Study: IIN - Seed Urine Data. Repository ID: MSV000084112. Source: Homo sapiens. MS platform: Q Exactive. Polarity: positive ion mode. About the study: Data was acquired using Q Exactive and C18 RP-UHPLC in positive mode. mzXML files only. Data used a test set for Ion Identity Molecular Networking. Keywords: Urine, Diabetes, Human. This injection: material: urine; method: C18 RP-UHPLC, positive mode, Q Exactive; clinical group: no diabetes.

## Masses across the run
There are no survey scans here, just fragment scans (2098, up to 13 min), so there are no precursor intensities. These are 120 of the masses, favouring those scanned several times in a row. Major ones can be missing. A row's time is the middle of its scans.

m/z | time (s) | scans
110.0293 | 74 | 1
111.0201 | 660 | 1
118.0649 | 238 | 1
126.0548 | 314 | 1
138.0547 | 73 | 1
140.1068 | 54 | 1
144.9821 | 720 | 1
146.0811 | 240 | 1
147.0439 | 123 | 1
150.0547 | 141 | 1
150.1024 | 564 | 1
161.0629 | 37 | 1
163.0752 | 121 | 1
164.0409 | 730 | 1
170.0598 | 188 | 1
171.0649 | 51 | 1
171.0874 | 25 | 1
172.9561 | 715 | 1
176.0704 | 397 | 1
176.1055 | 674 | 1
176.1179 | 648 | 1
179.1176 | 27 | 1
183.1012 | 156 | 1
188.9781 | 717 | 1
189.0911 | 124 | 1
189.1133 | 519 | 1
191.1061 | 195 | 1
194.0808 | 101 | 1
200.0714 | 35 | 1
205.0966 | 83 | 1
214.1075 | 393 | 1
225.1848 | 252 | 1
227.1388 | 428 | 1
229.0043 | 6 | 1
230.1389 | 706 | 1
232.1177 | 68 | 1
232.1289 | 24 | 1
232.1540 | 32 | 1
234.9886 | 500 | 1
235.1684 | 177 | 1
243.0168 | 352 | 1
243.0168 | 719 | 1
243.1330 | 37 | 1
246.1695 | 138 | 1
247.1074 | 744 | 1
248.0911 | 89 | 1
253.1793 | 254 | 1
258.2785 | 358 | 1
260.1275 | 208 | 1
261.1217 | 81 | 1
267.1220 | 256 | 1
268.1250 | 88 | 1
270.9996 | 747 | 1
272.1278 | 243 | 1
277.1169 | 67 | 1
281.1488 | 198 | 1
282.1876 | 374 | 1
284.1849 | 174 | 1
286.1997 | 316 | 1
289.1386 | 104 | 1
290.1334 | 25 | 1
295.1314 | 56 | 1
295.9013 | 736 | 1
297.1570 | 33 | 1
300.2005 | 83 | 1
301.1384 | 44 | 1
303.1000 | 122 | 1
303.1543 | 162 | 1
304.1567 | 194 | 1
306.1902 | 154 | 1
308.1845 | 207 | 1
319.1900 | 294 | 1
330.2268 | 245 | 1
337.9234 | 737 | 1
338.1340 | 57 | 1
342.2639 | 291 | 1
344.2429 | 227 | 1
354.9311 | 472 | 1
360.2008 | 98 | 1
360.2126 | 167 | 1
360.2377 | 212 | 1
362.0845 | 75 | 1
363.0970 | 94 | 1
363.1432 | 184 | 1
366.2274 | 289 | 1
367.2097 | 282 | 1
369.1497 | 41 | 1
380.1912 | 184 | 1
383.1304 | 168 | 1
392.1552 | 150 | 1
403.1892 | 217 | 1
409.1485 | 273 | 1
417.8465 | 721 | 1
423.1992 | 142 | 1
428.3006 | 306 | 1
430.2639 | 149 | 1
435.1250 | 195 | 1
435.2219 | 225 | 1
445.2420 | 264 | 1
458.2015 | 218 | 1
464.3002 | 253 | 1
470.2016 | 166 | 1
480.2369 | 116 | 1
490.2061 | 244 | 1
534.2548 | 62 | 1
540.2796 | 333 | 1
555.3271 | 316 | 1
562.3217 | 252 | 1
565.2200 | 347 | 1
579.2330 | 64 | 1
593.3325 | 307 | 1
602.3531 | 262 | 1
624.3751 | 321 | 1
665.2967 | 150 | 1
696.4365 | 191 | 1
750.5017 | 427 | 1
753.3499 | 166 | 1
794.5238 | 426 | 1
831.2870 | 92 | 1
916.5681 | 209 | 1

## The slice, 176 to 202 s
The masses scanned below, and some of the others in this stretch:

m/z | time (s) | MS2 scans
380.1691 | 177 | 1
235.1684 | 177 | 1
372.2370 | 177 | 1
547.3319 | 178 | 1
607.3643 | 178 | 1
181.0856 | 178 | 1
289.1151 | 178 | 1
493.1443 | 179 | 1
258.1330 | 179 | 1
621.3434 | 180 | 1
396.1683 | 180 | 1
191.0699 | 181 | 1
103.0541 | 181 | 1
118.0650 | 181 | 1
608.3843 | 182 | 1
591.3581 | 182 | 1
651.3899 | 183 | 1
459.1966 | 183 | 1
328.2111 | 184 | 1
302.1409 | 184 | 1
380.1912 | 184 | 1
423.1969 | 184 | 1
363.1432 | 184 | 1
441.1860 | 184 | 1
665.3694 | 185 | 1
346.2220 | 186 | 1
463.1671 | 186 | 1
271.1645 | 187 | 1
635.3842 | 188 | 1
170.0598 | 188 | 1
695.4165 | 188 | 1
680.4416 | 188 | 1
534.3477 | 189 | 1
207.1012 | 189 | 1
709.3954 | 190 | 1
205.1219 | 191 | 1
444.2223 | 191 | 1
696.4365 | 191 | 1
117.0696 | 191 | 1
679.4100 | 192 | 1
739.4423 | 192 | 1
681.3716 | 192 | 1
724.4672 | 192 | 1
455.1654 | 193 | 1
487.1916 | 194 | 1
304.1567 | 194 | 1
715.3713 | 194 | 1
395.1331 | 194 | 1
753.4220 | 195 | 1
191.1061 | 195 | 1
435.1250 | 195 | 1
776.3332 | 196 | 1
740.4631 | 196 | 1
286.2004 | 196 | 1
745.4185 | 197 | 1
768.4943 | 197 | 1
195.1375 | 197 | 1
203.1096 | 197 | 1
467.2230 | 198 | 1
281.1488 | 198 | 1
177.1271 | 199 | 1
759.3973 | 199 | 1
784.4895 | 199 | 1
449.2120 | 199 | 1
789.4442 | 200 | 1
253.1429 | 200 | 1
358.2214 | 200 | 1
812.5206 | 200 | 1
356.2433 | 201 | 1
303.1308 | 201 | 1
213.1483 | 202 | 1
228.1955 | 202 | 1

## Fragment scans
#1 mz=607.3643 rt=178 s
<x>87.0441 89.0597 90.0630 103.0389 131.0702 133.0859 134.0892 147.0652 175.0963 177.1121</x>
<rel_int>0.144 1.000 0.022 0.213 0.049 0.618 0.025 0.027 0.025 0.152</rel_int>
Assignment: Likely formula C25H51NO14 ([M+NH4]+, ion C25H55N2O14+). Estimated probability 0.80.
Fragment ions: m/z 87.0441 C4H7O2+ | m/z 89.0597 C4H9O2+ | m/z 103.0389 C4H7O3+ | m/z 131.0702 C6H11O3+ | m/z 133.0859 C6H13O3+ | m/z 177.1121 C8H17O4+
Chance of each structure for C25H51NO14 [M+NH4]+: NC(=O)OCCOCCOCCOCCOCCOCCOCCOCCOCCOCCOCCOCCO (in silico) (0.16) | not listed (0.84)

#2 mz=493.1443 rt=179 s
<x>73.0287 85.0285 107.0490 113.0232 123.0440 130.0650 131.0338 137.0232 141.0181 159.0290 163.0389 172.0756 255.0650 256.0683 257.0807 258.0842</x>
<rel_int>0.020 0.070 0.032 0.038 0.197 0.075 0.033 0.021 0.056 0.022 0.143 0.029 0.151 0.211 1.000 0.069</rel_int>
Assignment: Ranked ion formulas (unconfirmed): C22H25N2O11+ 0.67. Top candidate: [M+H]+ of C22H24N2O11. If C22H25N2O11+: assigned ions: 257.0807 C15H13O4+, 255.0650 C15H11O4+, 163.0389 C9H7O3+, 141.0181 C6H5O4+, 130.0650 C9H8N+, 123.0440 C7H7O2+, 85.0285 C4H5O2+.

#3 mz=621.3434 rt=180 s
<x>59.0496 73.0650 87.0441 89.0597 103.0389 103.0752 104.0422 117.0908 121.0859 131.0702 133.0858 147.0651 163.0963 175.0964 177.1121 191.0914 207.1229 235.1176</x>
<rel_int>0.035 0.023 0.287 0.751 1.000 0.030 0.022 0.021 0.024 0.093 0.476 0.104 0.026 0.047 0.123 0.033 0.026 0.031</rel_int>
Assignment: Fragments with one fitting formula: 133.0858 C6H13O3+, 131.0702 C6H11O3+, 103.0389 C4H7O3+, 89.0597 C4H9O2+, 87.0441 C4H7O2+. Ranked ion formulas (unconfirmed): C37H49O8+ 0.15.

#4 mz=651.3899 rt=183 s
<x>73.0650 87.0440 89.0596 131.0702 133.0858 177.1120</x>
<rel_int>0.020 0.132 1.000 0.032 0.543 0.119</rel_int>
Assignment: Fragments with one fitting formula: 133.0858 C6H13O3+, 89.0596 C4H9O2+, 87.0440 C4H7O2+. Ranked ion formulas (unconfirmed): C39H55O8+ 0.26.

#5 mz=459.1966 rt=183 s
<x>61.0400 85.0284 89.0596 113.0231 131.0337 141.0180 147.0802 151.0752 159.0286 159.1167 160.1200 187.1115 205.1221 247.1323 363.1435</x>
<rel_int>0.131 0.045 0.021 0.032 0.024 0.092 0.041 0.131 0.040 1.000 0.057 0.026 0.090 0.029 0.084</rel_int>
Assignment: Ion formula probably C20H31N2O10+. A better scan would help confirm this. Estimated probability 0.69.
Fragment ions: m/z 85.0284 C4H5O2+ | m/z 141.0180 C6H5O4+ | m/z 147.0802 C10H11O+ | m/z 151.0752 C9H11O2+ | m/z 159.0286 C6H7O5+ | m/z 159.1167 C12H15+ | m/z 205.1221 C13H17O2+ | m/z 363.1435 C19H23O7+

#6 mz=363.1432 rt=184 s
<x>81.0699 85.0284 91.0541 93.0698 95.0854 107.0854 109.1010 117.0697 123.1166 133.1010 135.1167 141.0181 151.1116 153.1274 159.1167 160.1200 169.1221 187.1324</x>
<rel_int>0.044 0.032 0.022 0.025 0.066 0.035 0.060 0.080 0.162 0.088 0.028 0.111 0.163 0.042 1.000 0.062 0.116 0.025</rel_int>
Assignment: Ion formula probably C19H23O7+. Estimated probability 0.74.
Fragment ions: m/z 81.0699 C6H9+ | m/z 95.0854 C7H11+ | m/z 109.1010 C8H13+ | m/z 117.0697 C9H9+ | m/z 123.1166 C9H15+ | m/z 133.1010 C10H13+ | m/z 141.0181 C6H5O4+ | m/z 151.1116 C10H15O+ | m/z 153.1274 C10H17O+ | m/z 159.1167 C12H15+ | m/z 169.1221 C10H17O2+

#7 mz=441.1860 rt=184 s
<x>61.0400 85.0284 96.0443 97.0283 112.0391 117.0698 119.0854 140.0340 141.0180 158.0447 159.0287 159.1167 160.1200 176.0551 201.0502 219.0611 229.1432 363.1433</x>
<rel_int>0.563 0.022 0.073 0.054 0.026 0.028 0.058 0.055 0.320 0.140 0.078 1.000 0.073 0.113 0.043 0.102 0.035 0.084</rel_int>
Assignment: Ranked ion formulas (unconfirmed): C20H29N2O9+ 0.60. Top candidate: [M+H]+ of C20H28N2O9. If C20H29N2O9+: assigned ions: 363.1433 C19H23O7+, 219.0611 C7H11N2O6+, 201.0502 C7H9N2O5+, 176.0551 C6H10NO5+, 159.1167 C12H15+, 159.0287 C6H7O5+, 158.0447 C6H8NO4+, 141.0180 C6H5O4+, 140.0340 C6H6NO3+, 119.0854 C9H11+, 97.0283 C5H5O2+, 96.0443 C5H6NO+.

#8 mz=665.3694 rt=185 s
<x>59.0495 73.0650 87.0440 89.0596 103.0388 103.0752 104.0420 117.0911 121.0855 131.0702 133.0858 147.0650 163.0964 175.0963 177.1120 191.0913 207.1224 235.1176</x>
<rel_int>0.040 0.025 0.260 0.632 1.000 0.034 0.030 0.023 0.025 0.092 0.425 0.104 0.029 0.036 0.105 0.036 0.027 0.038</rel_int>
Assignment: Fragments with one fitting formula: 133.0858 C6H13O3+, 131.0702 C6H11O3+, 103.0388 C4H7O3+, 89.0596 C4H9O2+, 87.0440 C4H7O2+. Ranked ion formulas (unconfirmed): C39H53O9+ 0.25.

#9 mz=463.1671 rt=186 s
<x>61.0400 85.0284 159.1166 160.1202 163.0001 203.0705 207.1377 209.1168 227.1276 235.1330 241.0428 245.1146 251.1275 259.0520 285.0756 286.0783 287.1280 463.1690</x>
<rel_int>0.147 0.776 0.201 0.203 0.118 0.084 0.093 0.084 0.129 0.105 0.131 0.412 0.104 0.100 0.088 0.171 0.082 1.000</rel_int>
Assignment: Fragments with one fitting formula: 159.1166 C12H15+, 85.0284 C4H5O2+.

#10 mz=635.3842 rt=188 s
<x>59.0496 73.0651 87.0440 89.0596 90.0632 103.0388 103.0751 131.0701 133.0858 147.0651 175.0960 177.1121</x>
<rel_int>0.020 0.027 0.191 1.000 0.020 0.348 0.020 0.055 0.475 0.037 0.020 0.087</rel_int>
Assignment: Likely HO-PEG14-OH, OCCOCCOCCOCCOCCOCCOCCOCCOCCOCCOCCOCCOCCOCCO (C28H58O15, [M+H]+). Estimated probability 0.82.
Fragment ions: m/z 87.0440 C4H7O2+ | m/z 89.0596 C4H9O2+ (piece *CCOCCO) | m/z 103.0388 C4H7O3+ | m/z 131.0701 C6H11O3+ | m/z 133.0858 C6H13O3+ (piece *CCOCCOCCO) | m/z 177.1121 C8H17O4+ (piece *CCOCCOCCOCCO)
Chance of each structure for C28H58O15 [M+H]+: HO-PEG14-OH, OCCOCCOCCOCCOCCOCCOCCOCCOCCOCCOCCOCCOCCOCCO (0.82) | not listed (0.18)

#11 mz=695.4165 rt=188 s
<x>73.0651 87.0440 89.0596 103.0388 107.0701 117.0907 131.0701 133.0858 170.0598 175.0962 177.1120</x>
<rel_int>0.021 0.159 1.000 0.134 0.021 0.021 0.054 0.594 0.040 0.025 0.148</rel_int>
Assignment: Fragments with one fitting formula: 133.0858 C6H13O3+, 131.0701 C6H11O3+, 103.0388 C4H7O3+, 89.0596 C4H9O2+, 87.0440 C4H7O2+. Ranked ion formulas (unconfirmed): C41H59O9+ 0.16.

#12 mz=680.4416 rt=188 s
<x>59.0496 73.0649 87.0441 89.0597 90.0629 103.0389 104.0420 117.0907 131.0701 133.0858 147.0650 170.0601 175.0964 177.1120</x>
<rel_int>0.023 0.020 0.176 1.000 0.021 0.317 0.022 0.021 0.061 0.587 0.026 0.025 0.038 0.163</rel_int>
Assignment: Likely formula C30H62O15 ([M+NH4]+, ion C30H66NO15+). Estimated probability 0.86.
Fragment ions: m/z 87.0441 C4H7O2+ | m/z 89.0597 C4H9O2+ | m/z 103.0389 C4H7O3+ | m/z 131.0701 C6H11O3+ | m/z 133.0858 C6H13O3+ | m/z 177.1120 C8H17O4+
Chance of each structure for C30H62O15 [M+NH4]+: CCOCCOCCOCCOCCOCCOCCOCCOCCOCCOCCOCCOCCOCCOCCO (0.43) | OCCOCCOCCOCCOCCOCCOCCCCOCCOCCOCCOCCOCCOCCOCCO (0.17) | not listed (0.40)

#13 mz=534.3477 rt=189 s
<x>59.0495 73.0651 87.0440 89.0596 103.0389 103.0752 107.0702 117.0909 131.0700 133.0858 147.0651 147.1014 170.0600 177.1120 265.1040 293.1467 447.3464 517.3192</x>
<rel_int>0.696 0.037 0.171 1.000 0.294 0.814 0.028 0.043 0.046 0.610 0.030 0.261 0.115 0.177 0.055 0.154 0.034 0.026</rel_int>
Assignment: Likely COCCOCCOCCOCCOCCOCCOCCOCCOCCOCCOCCO (C23H48O12, [M+NH4]+). Estimated probability 0.72.
Fragment ions: m/z 59.0495 C3H7O+ | m/z 87.0440 C4H7O2+ | m/z 89.0596 C4H9O2+ | m/z 103.0389 C4H7O3+ | m/z 103.0752 C5H11O2+ (piece *CCOCCOC) | m/z 117.0909 C6H13O2+ | m/z 131.0700 C6H11O3+ | m/z 133.0858 C6H13O3+ | m/z 147.1014 C7H15O3+ (piece *CCOCCOCCOC) | m/z 170.0600 C11H8NO+ | m/z 177.1120 C8H17O4+
Chance of each structure for C23H48O12 [M+NH4]+: COCCOCCOCCOCCOCCOCCOCCOCCOCCOCCOCCO (0.72) | not listed (0.28)

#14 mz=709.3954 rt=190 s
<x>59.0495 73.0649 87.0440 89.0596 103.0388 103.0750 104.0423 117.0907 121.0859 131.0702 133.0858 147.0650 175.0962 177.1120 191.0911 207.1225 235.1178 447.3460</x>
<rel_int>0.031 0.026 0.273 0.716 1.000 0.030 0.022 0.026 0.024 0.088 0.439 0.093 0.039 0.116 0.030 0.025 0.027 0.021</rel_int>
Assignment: Fragments with one fitting formula: 133.0858 C6H13O3+, 131.0702 C6H11O3+, 103.0388 C4H7O3+, 89.0596 C4H9O2+, 87.0440 C4H7O2+. Ranked ion formulas (unconfirmed): C41H57O10+ 0.30.

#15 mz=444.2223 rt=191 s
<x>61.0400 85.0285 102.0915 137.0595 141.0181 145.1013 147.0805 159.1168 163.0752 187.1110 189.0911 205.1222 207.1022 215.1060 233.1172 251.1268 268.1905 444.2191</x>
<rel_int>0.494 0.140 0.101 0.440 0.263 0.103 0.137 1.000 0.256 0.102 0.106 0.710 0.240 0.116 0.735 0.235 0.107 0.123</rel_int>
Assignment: Likely formula C21H30O9 ([M+NH4]+, ion C21H34NO9+). A better scan would help confirm this. Estimated probability 0.81.
Fragment ions: m/z 85.0285 C4H5O2+ | m/z 137.0595 C8H9O2+ | m/z 141.0181 C6H5O4+ | m/z 145.1013 C11H13+ | m/z 147.0805 C10H11O+ | m/z 159.1168 C12H15+ | m/z 163.0752 C10H11O2+ | m/z 187.1110 C13H15O+ | m/z 189.0911 C12H13O2+ | m/z 205.1222 C13H17O2+ | m/z 207.1022 C12H15O3+ | m/z 215.1060 C14H15O2+ | m/z 233.1172 C14H17O3+ | m/z 251.1268 C14H19O4+ | m/z 268.1905 C15H26NO3+ | m/z 444.2191 C21H34NO9+ (precursor)

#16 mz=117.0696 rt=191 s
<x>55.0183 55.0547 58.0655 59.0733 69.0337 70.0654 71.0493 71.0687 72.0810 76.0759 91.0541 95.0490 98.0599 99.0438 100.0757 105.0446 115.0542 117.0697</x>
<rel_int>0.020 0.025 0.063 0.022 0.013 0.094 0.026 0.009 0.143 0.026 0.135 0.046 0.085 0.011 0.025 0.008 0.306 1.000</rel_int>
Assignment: Fragments with one fitting formula: 115.0542 C9H7+, 91.0541 C7H7+, 55.0547 C4H7+.

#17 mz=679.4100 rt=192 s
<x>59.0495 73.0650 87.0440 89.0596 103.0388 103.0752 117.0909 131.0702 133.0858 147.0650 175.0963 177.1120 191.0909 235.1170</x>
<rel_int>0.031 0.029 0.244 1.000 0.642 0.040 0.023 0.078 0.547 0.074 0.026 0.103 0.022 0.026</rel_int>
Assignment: Likely HO-PEG15-OH, OCCOCCOCCOCCOCCOCCOCCOCCOCCOCCOCCOCCOCCOCCOCCO (C30H62O16, [M+H]+). Estimated probability 0.83.
Fragment ions: m/z 87.0440 C4H7O2+ | m/z 89.0596 C4H9O2+ (piece *CCOCCO) | m/z 103.0388 C4H7O3+ | m/z 103.0752 C5H11O2+ | m/z 131.0702 C6H11O3+ | m/z 133.0858 C6H13O3+ (piece *CCOCCOCCO) | m/z 147.0650 C6H11O4+ | m/z 177.1120 C8H17O4+ (piece *CCOCCOCCOCCO)
Chance of each structure for C30H62O16 [M+H]+: HO-PEG15-OH, OCCOCCOCCOCCOCCOCCOCCOCCOCCOCCOCCOCCOCCOCCOCCO (0.83) | not listed (0.17)

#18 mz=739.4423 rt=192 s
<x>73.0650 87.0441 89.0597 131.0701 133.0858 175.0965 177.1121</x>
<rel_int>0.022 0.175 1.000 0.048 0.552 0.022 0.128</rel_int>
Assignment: Fragments with one fitting formula: 133.0858 C6H13O3+, 89.0597 C4H9O2+, 87.0441 C4H7O2+. Ranked ion formulas (unconfirmed): C43H63O10+ 0.33; C31H67N2O17+ 0.09.

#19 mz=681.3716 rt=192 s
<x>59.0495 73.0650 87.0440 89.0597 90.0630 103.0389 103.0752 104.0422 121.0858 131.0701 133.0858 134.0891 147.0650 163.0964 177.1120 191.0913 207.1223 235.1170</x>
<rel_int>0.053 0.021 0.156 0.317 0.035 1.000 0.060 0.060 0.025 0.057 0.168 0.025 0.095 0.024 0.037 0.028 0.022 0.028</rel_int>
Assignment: Fragments with one fitting formula: 133.0858 C6H13O3+, 131.0701 C6H11O3+, 103.0752 C5H11O2+, 103.0389 C4H7O3+, 89.0597 C4H9O2+, 87.0440 C4H7O2+, 59.0495 C3H7O+. Ranked ion formulas (unconfirmed): C32H57O15+ 0.16.

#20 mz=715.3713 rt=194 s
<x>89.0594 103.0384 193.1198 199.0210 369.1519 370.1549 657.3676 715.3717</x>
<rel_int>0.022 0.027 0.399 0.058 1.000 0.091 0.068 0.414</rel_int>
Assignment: Ranked ion formulas (unconfirmed): C30H60NaO17+ 0.15.

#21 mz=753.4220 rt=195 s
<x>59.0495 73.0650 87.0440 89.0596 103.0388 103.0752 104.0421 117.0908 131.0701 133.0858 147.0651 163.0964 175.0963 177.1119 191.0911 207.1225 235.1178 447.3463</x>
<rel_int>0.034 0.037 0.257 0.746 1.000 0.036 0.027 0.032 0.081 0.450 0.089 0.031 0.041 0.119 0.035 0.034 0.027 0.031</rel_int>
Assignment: Fragments with one fitting formula: 133.0858 C6H13O3+, 131.0701 C6H11O3+, 103.0388 C4H7O3+, 89.0596 C4H9O2+, 87.0440 C4H7O2+. Ranked ion formulas (unconfirmed): C43H61O11+ 0.22; C36H65O16+ 0.11.

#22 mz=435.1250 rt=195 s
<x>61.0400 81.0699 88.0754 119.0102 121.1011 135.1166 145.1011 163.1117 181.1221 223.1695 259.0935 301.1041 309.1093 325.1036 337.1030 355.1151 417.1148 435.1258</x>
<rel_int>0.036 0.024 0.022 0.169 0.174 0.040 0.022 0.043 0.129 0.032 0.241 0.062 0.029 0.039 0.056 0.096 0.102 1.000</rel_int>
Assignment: Likely formula C19H24O10 ([M+Na]+, ion C19H24NaO10+). This ion alone may not settle the call. Estimated probability 0.88.
Fragment ions: m/z 81.0699 C6H9+ | m/z 119.0102 C5H4NaO2+ | m/z 121.1011 C9H13+ | m/z 135.1166 C10H15+ | m/z 145.1011 C11H13+ | m/z 163.1117 C11H15O+ | m/z 181.1221 C11H17O2+ | m/z 259.0935 C13H16NaO4+ | m/z 301.1041 C15H18NaO5+ | m/z 309.1093 C17H18NaO4+ | m/z 325.1036 C17H18NaO5+ | m/z 355.1151 C18H20NaO6+ loss of CH4O4 | m/z 417.1148 C19H22NaO9+ loss of H2O | m/z 435.1258 C19H24NaO10+ (precursor)

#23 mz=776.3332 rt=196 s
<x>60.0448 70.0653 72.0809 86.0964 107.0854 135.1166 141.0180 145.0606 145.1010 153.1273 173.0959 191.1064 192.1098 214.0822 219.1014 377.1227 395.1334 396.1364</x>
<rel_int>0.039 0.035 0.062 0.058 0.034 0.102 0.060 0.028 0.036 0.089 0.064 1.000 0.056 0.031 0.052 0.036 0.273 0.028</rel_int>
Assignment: Ion formula probably C35H54NO18+. Estimated probability 0.60.
Fragment ions: m/z 135.1166 C10H15+ | m/z 141.0180 C6H5O4+ | m/z 153.1273 C10H17O+ | m/z 173.0959 C12H13O+ | m/z 191.1064 C12H15O2+ | m/z 219.1014 C13H15O3+ | m/z 395.1334 C19H23O9+

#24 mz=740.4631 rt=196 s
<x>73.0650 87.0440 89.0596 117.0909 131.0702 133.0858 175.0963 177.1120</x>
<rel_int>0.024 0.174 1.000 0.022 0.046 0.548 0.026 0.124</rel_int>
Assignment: Likely HO-PEG16-OH, OCCOCCOCCOCCOCCOCCOCCOCCOCCOCCOCCOCCOCCOCCOCCOCCO (C32H66O17, [M+NH4]+). Estimated probability 0.84.
Fragment ions: m/z 87.0440 C4H7O2+ | m/z 89.0596 C4H9O2+ (piece *CCOCCO) | m/z 131.0702 C6H11O3+ | m/z 133.0858 C6H13O3+ (piece *CCOCCOCCO) | m/z 177.1120 C8H17O4+ (piece *CCOCCOCCOCCO)
Chance of each structure for C32H66O17 [M+NH4]+: HO-PEG16-OH, OCCOCCOCCOCCOCCOCCOCCOCCOCCOCCOCCOCCOCCOCCOCCOCCO (0.84) | not listed (0.16)

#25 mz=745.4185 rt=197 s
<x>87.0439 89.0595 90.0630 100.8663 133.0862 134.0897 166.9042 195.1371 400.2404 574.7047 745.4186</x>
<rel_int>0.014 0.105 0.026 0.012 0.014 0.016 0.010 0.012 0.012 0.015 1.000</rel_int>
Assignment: Comes out with scan 24, and the two masses fit one molecule, C32H66O17, as [M+NH4]+ there and [M+Na]+ here. [M+Na]+ of C32H66O17; best candidate, uncertain: HO-PEG16-OH, OCCOCCOCCOCCOCCOCCOCCOCCOCCOCCOCCOCCOCCOCCOCCOCCO. Estimated probability 0.58. Class: Organooxygen compounds.
Fragment ions: m/z 87.0439 C4H7O2+ | m/z 89.0595 C4H9O2+ | m/z 133.0862 C6H13O3+ | m/z 195.1371 C12H19O2+ | m/z 400.2404 C28H32O2+• | m/z 745.4186 C32H66NaO17+ (precursor)
Chance of each structure for C32H66O17 [M+Na]+: HO-PEG16-OH, OCCOCCOCCOCCOCCOCCOCCOCCOCCOCCOCCOCCOCCOCCOCCOCCO (0.58) | CCOC(O)COCCOCCOCCOCCOCCOCCOCCOCCOCCOCCOCCOCCOCCOCCO (0.05) | not listed (0.37)

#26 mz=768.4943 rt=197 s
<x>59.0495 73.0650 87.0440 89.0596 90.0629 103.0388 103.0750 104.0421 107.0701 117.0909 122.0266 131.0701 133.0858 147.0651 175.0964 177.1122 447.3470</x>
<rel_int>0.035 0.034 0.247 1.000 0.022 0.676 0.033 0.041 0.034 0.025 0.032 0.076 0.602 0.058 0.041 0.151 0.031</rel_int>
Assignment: Fragments with one fitting formula: 133.0858 C6H13O3+, 131.0701 C6H11O3+, 103.0388 C4H7O3+, 89.0596 C4H9O2+, 87.0440 C4H7O2+.

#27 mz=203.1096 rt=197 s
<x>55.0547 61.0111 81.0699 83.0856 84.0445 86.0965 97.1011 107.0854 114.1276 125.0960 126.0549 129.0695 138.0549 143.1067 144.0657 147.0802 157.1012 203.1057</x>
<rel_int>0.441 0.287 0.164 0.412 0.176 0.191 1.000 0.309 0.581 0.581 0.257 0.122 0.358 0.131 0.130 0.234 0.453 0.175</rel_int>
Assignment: Fragments with one fitting formula: 143.1067 C8H15O2+, 125.0960 C8H13O+, 97.1011 C7H13+, 83.0856 C6H11+, 81.0699 C6H9+, 55.0547 C4H7+.

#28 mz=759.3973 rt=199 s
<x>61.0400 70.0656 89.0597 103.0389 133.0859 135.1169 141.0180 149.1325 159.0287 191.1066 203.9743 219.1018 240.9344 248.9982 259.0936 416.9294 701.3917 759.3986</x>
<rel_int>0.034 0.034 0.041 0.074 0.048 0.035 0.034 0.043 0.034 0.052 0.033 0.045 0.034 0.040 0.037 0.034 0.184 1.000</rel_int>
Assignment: Fragments with one fitting formula: 149.1325 C11H17+, 135.1169 C10H15+, 133.0859 C6H13O3+, 103.0389 C4H7O3+, 89.0597 C4H9O2+, 70.0656 C4H8N+.

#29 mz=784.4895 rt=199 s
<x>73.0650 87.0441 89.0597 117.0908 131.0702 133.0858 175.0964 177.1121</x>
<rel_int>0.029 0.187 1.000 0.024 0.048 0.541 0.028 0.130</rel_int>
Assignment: Likely HO-PEG17-OH, OCCOCCOCCOCCOCCOCCOCCOCCOCCOCCOCCOCCOCCOCCOCCOCCOCCO (C34H70O18, [M+NH4]+). Estimated probability 0.87.
Fragment ions: m/z 87.0441 C4H7O2+ | m/z 89.0597 C4H9O2+ (piece *CCOCCO) | m/z 131.0702 C6H11O3+ | m/z 133.0858 C6H13O3+ (piece *CCOCCOCCO) | m/z 177.1121 C8H17O4+ (piece *CCOCCOCCOCCO)
Chance of each structure for C34H70O18 [M+NH4]+: HO-PEG17-OH, OCCOCCOCCOCCOCCOCCOCCOCCOCCOCCOCCOCCOCCOCCOCCOCCOCCO (0.87) | not listed (0.13)

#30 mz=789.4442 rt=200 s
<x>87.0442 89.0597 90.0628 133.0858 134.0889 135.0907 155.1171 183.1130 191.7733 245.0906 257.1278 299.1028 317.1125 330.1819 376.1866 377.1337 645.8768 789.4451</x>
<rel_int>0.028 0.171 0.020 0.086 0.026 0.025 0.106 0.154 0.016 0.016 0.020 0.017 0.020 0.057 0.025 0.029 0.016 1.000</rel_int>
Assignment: Comes out with scan 29, and together they fit one molecule, C34H70O18, as [M+NH4]+ there and [M+Na]+ here. That would make the ion C34H70NaO18+.

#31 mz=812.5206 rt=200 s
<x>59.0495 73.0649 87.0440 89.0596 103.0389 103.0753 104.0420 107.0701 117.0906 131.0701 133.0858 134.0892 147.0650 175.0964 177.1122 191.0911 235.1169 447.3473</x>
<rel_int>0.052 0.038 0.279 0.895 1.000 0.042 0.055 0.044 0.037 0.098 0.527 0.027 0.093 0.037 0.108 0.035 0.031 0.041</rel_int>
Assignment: Ion formula probably C36H78NO18+. This spectrum alone may not be enough to confirm it. Estimated probability 0.51.
Fragment ions: m/z 59.0495 C3H7O+ | m/z 87.0440 C4H7O2+ | m/z 89.0596 C4H9O2+ | m/z 103.0389 C4H7O3+ | m/z 103.0753 C5H11O2+ | m/z 107.0701 C4H11O3+ | m/z 131.0701 C6H11O3+ | m/z 133.0858 C6H13O3+ | m/z 147.0650 C6H11O4+ | m/z 177.1122 C8H17O4+
Chance of each structure for C36H74O18 [M+NH4]+: COCCOCCOCCOCCOCCOCCOCCOCCOCCOCCOCCOCCOCCOCCOCCOCCOCCOC (0.26) | not listed (0.74)

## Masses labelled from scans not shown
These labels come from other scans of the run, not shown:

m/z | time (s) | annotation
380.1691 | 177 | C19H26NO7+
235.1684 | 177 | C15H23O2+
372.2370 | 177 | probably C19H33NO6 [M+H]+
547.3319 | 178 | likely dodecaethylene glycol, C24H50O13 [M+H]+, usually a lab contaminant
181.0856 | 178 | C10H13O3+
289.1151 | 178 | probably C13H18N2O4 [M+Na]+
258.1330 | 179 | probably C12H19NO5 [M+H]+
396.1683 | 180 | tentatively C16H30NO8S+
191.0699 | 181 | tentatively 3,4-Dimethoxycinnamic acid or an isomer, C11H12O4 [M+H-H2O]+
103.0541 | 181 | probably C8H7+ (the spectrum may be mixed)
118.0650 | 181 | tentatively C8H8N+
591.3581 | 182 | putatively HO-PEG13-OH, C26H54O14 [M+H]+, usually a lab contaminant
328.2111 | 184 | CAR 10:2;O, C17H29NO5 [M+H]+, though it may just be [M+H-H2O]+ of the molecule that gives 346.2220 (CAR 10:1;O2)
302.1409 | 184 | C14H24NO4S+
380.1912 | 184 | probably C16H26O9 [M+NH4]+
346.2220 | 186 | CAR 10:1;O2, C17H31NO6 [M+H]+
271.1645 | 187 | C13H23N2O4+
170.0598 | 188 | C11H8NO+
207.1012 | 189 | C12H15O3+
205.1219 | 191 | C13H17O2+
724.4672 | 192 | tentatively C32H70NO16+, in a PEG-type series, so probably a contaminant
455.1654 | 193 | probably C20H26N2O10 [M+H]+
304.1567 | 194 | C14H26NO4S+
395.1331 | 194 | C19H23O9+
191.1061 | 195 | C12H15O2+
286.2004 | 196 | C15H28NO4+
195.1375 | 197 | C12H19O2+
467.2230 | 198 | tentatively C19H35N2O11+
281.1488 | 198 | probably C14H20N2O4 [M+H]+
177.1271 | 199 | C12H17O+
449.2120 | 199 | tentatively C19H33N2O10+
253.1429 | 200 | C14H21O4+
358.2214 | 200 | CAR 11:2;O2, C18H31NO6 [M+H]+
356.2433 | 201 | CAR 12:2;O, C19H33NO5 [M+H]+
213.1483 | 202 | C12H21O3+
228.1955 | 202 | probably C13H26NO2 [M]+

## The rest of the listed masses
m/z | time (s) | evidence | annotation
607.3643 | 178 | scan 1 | probably C25H51NO14 [M+NH4]+
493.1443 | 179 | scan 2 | unknown
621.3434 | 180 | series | likely a PEG-type polymer or detergent, in a series 44.026 Da apart in neutral mass
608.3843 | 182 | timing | probably [M+NH4]+ of the molecule that gives 591.3581 (putatively HO-PEG13-OH), usually a lab contaminant
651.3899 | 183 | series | likely a PEG-type polymer or detergent, in a series 44.026 Da apart in neutral mass
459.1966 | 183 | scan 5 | tentatively C20H31N2O10+
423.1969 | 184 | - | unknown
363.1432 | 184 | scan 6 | tentatively C19H23O7+
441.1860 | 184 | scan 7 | unknown
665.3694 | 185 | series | likely a PEG-type polymer or detergent, in a series 44.026 Da apart in neutral mass
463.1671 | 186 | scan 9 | unknown
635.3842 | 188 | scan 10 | likely HO-PEG14-OH, C28H58O15 [M+H]+, usually a lab contaminant
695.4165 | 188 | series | likely a PEG-type polymer or detergent, in a series 44.026 Da apart in neutral mass
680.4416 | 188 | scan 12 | probably C30H62O15 [M+NH4]+, in a PEG-type series, so probably a contaminant
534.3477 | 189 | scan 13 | likely COCCOCCOCCOCCOCCOCCOCCOCCOCCOCCOCCO, C23H48O12 [M+NH4]+, usually a lab contaminant
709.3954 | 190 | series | likely a PEG-type polymer or detergent, in a series 44.026 Da apart in neutral mass
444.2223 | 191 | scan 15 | probably C21H30O9 [M+NH4]+
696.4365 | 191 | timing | probably [M+NH4]+ of the molecule that gives 679.4100 (likely HO-PEG15-OH), usually a lab contaminant
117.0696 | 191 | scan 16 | unknown
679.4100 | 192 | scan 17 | likely HO-PEG15-OH, C30H62O16 [M+H]+, usually a lab contaminant
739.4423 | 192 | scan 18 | unknown
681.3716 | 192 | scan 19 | unknown
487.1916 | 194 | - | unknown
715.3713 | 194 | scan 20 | unknown
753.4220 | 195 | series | likely a PEG-type polymer or detergent, in a series 44.026 Da apart in neutral mass
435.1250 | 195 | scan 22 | probably C19H24O10 [M+Na]+
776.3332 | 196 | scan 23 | tentatively C35H54NO18+
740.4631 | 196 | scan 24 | likely HO-PEG16-OH, C32H66O17 [M+NH4]+, usually a lab contaminant
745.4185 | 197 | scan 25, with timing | probably [M+Na]+ of the molecule that gives 740.4631 (likely HO-PEG16-OH), usually a lab contaminant
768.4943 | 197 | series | likely a PEG-type polymer or detergent, in a series 44.026 Da apart in neutral mass
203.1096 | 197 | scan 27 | unknown
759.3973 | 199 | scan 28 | unknown
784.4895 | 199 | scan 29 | likely HO-PEG17-OH, C34H70O18 [M+NH4]+, usually a lab contaminant
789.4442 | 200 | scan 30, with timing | probably [M+Na]+ of the molecule that gives 784.4895 (likely HO-PEG17-OH), usually a lab contaminant
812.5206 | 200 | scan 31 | tentatively C36H78NO18+, in a PEG-type series, so probably a contaminant
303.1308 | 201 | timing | probably [M+Na]+ of the molecule that gives 281.1488 (C14H20N2O4)

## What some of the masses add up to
- At 182 s, 2 masses probably come from one molecule, putatively HO-PEG13-OH (C26H54O14), usually a lab contaminant: 591.3581 [M+H]+ and 608.3843 [M+NH4]+.
- At 192 s, 2 masses probably come from one molecule, likely HO-PEG15-OH (C30H62O16), usually a lab contaminant: 679.4100 [M+H]+ and 696.4365 [M+NH4]+.
- At 196 s, 2 masses probably come from one molecule, likely HO-PEG16-OH (C32H66O17), usually a lab contaminant: 740.4631 [M+NH4]+ and 745.4185 [M+Na]+.
- At 198 s, 2 masses probably come from one molecule, C14H20N2O4: 281.1488 [M+H]+ and 303.1308 [M+Na]+.
- At 199 s, 2 masses probably come from one molecule, likely HO-PEG17-OH (C34H70O18), usually a lab contaminant: 784.4895 [M+NH4]+ and 789.4442 [M+Na]+.